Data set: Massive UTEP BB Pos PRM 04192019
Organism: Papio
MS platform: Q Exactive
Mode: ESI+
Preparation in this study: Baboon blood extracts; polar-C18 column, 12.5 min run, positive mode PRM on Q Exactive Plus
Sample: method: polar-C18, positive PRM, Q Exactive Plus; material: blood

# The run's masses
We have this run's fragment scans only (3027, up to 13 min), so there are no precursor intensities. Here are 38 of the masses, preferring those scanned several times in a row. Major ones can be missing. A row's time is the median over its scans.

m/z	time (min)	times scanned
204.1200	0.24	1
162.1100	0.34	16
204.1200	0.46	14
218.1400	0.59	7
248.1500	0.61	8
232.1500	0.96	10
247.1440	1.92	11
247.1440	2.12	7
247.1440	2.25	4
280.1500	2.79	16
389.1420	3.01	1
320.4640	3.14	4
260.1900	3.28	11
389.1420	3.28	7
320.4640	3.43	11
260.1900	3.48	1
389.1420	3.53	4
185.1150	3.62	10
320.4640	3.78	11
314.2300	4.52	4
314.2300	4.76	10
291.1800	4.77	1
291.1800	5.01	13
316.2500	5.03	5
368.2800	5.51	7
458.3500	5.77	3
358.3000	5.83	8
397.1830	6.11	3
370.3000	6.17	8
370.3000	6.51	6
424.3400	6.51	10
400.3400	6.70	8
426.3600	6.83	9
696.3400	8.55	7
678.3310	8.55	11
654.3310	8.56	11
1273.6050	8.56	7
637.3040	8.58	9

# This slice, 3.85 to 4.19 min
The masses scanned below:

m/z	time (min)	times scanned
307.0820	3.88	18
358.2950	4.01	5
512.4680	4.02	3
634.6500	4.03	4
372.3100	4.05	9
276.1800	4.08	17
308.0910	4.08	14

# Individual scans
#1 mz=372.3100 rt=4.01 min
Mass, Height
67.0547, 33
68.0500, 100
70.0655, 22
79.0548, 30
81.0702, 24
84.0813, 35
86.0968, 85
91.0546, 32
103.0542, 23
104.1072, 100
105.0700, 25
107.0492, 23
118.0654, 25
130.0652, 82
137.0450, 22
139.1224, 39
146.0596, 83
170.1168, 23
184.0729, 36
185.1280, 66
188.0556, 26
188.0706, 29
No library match. Tentative formulas, best first: C21H42NO4+ 0.50. If C21H42NO4+: assigned product ions: 170.1168 C9H16NO2+, 107.0492 C7H7O+, 105.0700 C8H9+, 103.0542 C8H7+, 91.0546 C7H7+, 81.0702 C6H9+, 79.0548 C6H7+, 67.0547 C5H7+.

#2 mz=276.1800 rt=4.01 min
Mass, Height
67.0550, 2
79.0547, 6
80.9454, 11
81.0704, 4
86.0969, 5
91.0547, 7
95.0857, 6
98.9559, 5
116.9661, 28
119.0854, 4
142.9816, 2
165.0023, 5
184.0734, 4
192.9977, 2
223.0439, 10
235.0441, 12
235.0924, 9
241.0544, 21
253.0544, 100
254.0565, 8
Tentative composition C13H26NO5+. This spectrum alone may not be enough to confirm it. Some main peaks are unassigned, so the spectrum may be mixed.

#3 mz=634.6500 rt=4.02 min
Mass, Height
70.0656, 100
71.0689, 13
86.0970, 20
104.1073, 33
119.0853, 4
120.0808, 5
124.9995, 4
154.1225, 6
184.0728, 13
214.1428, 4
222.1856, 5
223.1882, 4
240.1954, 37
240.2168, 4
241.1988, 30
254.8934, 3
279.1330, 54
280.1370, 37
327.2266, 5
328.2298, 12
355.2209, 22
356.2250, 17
Tentative composition C42H84NO2+.

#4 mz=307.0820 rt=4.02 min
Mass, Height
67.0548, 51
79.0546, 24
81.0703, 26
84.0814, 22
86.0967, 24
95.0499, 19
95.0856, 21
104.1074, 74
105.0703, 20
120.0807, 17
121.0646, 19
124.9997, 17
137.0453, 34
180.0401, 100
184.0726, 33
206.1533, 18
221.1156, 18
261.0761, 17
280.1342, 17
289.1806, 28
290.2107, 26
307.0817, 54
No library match. No confident formula. Mass differences fit CH2O2 to 261.0761. Small ions: 105.0703 C8H9+, 104.1074 C5H14NO+, 95.0856 C7H11+, 86.0967 C5H12N+, 84.0814 C5H10N+, 81.0703 C6H9+, 79.0546 C6H7+, 67.0548 C5H7+.

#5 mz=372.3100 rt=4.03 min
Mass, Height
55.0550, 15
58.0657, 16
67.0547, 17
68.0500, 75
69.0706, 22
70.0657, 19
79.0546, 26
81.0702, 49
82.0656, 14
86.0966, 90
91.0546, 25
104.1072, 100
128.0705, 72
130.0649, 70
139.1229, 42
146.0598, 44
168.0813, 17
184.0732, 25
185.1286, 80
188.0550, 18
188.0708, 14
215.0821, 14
The ion is C21H42NO4+. A better scan would help confirm this.
Peak assignments:
- 55.0550: C4H7+
- 58.0657: C3H8N+
- 67.0547: C5H7+
- 68.0500: C4H6N+
- 69.0706: C5H9+
- 70.0657: C4H8N+
- 79.0546: C6H7+
- 81.0702: C6H9+
- 82.0656: C5H8N+
- 86.0966: C5H12N+
- 91.0546: C7H7+
- 104.1072: C5H14NO+
- 128.0705: C6H10NO2+
- 130.0649: C9H8N+

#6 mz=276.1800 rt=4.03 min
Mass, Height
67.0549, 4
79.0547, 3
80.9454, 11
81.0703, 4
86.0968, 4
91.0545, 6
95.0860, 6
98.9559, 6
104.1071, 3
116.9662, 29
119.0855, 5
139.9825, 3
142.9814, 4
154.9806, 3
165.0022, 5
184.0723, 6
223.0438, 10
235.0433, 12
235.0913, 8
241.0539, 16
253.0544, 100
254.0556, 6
Tentative composition C13H26NO5+. This spectrum alone may not be enough to confirm it. Some main peaks are unassigned, so the spectrum may be mixed.

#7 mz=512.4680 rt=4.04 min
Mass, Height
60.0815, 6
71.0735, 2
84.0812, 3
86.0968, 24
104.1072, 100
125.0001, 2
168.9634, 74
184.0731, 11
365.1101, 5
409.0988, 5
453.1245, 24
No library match. No confident formula. Small ions: 104.1072 C5H14NO+, 86.0968 C5H12N+, 60.0815 C3H10N+.

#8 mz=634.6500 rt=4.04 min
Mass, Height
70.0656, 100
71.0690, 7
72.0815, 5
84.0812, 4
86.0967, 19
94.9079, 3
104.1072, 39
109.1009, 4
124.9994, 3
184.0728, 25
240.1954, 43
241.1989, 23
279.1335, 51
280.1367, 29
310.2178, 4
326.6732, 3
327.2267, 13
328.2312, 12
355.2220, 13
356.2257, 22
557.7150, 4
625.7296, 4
Tentative composition C42H84NO2+.
Peak assignments:
- 70.0656: C4H8N+
- 72.0815: C4H10N+
- 86.0967: C5H12N+
- 104.1072: C5H14NO+
- 240.1954: C14H26NO2+

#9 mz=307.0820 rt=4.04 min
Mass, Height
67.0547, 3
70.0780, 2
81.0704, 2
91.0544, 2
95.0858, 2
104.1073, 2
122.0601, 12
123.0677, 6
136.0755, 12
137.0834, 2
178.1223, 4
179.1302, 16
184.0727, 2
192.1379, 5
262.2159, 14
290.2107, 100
Tentative composition C15H15O7+. A better scan would help confirm this.

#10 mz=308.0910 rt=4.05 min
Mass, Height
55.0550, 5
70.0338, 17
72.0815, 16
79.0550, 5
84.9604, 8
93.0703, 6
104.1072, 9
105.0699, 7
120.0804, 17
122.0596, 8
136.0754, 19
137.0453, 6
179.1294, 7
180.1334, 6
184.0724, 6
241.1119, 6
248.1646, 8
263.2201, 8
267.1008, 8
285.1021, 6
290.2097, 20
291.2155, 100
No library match. No confident formula. Small ions: 104.1072 C5H14NO+, 93.0703 C7H9+, 72.0815 C4H10N+, 55.0550 C4H7+.

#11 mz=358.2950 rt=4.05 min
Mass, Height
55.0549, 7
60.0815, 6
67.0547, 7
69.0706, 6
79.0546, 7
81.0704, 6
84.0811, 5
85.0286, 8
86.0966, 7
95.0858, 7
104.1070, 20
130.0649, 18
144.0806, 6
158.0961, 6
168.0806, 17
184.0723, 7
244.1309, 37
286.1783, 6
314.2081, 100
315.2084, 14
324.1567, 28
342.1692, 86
Tentative composition C20H40NO4+. A better scan would help confirm this. Some main peaks are unassigned, so the spectrum may be mixed.

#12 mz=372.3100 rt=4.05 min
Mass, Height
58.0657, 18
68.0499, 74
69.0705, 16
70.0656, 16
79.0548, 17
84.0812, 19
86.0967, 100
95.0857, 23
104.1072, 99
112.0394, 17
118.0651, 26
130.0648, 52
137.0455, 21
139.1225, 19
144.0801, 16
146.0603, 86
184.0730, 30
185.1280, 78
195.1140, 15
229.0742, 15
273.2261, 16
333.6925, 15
Tentative composition C21H42NO4+. A better scan would help confirm this.
Peak assignments:
- 58.0657: C3H8N+
- 68.0499: C4H6N+
- 69.0705: C5H9+
- 70.0656: C4H8N+
- 79.0548: C6H7+
- 84.0812: C5H10N+
- 86.0967: C5H12N+
- 95.0857: C7H11+
- 104.1072: C5H14NO+
- 112.0394: C5H6NO2+
- 118.0651: C8H8N+
- 130.0648: C9H8N+
- 144.0801: C10H10N+

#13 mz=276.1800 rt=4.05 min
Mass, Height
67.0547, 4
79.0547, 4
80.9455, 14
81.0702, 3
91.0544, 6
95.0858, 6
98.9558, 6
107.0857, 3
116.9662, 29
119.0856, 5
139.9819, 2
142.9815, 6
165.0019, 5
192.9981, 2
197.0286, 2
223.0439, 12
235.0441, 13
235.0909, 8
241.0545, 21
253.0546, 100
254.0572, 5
Tentative composition C13H26NO5+. This spectrum alone may not be enough to confirm it. Some main peaks are unassigned, so the spectrum may be mixed.

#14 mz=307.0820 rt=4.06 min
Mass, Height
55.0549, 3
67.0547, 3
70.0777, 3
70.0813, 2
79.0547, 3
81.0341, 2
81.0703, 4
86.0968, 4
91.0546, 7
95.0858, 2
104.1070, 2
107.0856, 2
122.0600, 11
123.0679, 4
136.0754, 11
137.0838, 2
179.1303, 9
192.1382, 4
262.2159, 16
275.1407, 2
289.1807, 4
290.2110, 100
Tentative composition C15H15O7+. A better scan would help confirm this.

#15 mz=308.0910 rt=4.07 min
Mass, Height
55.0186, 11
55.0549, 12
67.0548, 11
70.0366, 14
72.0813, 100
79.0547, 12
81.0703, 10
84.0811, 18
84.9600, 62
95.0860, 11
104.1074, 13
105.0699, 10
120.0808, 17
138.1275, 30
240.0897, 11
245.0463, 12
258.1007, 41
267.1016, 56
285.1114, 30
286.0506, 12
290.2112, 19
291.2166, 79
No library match. No confident formula. Small ions: 104.1074 C5H14NO+, 95.0860 C7H11+, 84.0811 C5H10N+, 81.0703 C6H9+, 79.0547 C6H7+, 72.0813 C4H10N+, 67.0548 C5H7+, 55.0549 C4H7+, 55.0186 C3H3O+.

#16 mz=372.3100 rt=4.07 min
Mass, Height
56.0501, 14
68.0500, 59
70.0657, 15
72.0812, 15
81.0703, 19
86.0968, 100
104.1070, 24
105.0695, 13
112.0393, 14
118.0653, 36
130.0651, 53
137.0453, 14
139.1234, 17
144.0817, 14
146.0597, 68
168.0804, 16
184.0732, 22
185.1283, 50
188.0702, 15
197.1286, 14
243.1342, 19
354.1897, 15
The ion is C21H42NO4+. Likely class: Fatty Acyls. A better scan would help confirm this.
Peak assignments:
- 56.0501: C3H6N+
- 68.0500: C4H6N+
- 70.0657: C4H8N+
- 72.0812: C4H10N+
- 81.0703: C6H9+
- 86.0968: C5H12N+
- 104.1070: C5H14NO+
- 105.0695: C8H9+
- 112.0393: C5H6NO2+
- 118.0653: C8H8N+
- 130.0651: C9H8N+
- 144.0817: C10H10N+

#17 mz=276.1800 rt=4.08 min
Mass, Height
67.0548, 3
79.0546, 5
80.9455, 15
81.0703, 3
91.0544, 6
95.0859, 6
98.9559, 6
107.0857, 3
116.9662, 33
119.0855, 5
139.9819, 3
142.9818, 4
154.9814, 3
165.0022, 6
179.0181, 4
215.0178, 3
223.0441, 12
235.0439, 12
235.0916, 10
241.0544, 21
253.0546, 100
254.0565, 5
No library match. No confident formula. Small ions: 95.0859 C7H11+, 91.0544 C7H7+, 79.0546 C6H7+.

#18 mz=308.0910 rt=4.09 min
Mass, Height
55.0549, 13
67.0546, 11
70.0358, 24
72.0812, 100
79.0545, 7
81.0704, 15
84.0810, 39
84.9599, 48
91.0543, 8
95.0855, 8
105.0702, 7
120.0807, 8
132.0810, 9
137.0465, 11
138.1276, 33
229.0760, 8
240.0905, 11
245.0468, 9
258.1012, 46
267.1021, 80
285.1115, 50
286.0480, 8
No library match. No confident formula. Small ions: 132.0810 C9H10N+, 105.0702 C8H9+, 91.0543 C7H7+, 84.0810 C5H10N+, 81.0704 C6H9+, 79.0545 C6H7+, 72.0812 C4H10N+, 67.0546 C5H7+, 55.0549 C4H7+.

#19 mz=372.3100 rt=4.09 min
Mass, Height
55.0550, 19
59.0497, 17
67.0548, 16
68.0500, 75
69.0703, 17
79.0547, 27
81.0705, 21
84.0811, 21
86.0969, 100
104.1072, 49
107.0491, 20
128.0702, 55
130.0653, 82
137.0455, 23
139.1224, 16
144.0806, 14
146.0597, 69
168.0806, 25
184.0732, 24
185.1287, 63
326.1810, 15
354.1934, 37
Tentative composition C21H42NO4+. A better scan would help confirm this.
Peak assignments:
- 55.0550: C4H7+
- 59.0497: C3H7O+
- 67.0548: C5H7+
- 68.0500: C4H6N+
- 69.0703: C5H9+
- 79.0547: C6H7+
- 81.0705: C6H9+
- 84.0811: C5H10N+
- 86.0969: C5H12N+
- 104.1072: C5H14NO+
- 107.0491: C7H7O+
- 128.0702: C6H10NO2+
- 130.0653: C9H8N+
- 144.0806: C10H10N+

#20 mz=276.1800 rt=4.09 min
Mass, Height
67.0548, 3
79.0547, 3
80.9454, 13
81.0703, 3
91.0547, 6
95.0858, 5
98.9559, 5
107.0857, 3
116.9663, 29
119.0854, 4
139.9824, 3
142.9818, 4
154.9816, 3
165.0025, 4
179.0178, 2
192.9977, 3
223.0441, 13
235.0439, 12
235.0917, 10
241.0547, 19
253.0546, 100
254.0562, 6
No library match. No confident formula. Small ions: 95.0858 C7H11+, 91.0547 C7H7+.

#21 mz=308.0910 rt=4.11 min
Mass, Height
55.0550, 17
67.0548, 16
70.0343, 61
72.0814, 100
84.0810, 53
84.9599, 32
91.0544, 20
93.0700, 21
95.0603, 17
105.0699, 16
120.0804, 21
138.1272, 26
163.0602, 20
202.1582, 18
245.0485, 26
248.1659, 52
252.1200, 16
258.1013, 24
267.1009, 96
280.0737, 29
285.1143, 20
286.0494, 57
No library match. No confident formula. Small ions: 105.0699 C8H9+, 93.0700 C7H9+, 91.0544 C7H7+, 84.0810 C5H10N+, 72.0814 C4H10N+, 67.0548 C5H7+, 55.0550 C4H7+.

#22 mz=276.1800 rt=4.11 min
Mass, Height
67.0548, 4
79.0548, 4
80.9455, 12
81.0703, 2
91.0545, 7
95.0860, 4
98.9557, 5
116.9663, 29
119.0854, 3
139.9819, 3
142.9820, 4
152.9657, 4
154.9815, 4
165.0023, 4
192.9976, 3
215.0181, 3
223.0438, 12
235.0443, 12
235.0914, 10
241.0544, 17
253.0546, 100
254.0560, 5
Tentative composition C13H26NO5+. This spectrum alone may not be enough to confirm it. Some main peaks are unassigned, so the spectrum may be mixed.

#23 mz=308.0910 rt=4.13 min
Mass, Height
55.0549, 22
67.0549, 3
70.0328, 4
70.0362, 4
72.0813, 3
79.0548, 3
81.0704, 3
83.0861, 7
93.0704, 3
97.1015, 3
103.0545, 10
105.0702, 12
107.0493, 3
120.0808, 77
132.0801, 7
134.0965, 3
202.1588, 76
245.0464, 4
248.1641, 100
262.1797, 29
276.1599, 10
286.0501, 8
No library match. No confident formula. Small ions: 105.0702 C8H9+, 103.0545 C8H7+, 83.0861 C6H11+, 55.0549 C4H7+.

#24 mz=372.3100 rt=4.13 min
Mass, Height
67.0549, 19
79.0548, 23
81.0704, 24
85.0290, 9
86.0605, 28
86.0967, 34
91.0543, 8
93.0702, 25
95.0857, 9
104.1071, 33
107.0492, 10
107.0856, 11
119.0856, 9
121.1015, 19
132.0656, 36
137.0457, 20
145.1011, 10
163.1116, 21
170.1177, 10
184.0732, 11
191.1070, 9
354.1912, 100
The ion is C21H42NO4+. Likely class: Fatty Acyls. A better scan would help confirm this.
Peak assignments:
- 67.0549: C5H7+
- 79.0548: C6H7+
- 81.0704: C6H9+
- 85.0290: C4H5O2+
- 86.0605: C4H8NO+
- 86.0967: C5H12N+
- 91.0543: C7H7+
- 93.0702: C7H9+
- 95.0857: C7H11+
- 104.1071: C5H14NO+
- 107.0492: C7H7O+
- 107.0856: C8H11+
- 119.0856: C9H11+
- 121.1015: C9H13+
- 132.0656: C5H10NO3+
- 145.1011: C11H13+
- 163.1116: C11H15O+
- 170.1177: C9H16NO2+
- 191.1070: C12H15O2+

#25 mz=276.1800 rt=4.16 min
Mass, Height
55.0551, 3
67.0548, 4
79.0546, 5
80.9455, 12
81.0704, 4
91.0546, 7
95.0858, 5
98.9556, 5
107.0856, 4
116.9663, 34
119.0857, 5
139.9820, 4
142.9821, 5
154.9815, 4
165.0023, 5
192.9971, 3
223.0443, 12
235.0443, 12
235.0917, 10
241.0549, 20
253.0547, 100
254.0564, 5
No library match. No confident formula. Small ions: 119.0857 C9H11+, 95.0858 C7H11+, 91.0546 C7H7+, 79.0546 C6H7+.

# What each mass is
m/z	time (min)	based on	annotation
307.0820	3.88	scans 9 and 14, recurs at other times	tentatively C15H15O7+ (perhaps background, or a peak's tail)
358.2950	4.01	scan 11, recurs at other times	tentatively C20H40NO4+ (the spectrum may be mixed) (perhaps background, or a peak's tail)
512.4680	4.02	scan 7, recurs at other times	unknown (perhaps background, or a peak's tail)
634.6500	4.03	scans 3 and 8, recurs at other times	tentatively C42H84NO2+ (perhaps background, or a peak's tail)
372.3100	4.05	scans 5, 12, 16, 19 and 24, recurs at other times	probably C21H42NO4+ (perhaps background, or a peak's tail)
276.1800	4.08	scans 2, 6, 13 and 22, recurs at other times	tentatively C13H26NO5+ (the spectrum may be mixed) (perhaps background, or a peak's tail)
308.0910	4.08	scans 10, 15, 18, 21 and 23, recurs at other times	unknown (perhaps background, or a peak's tail)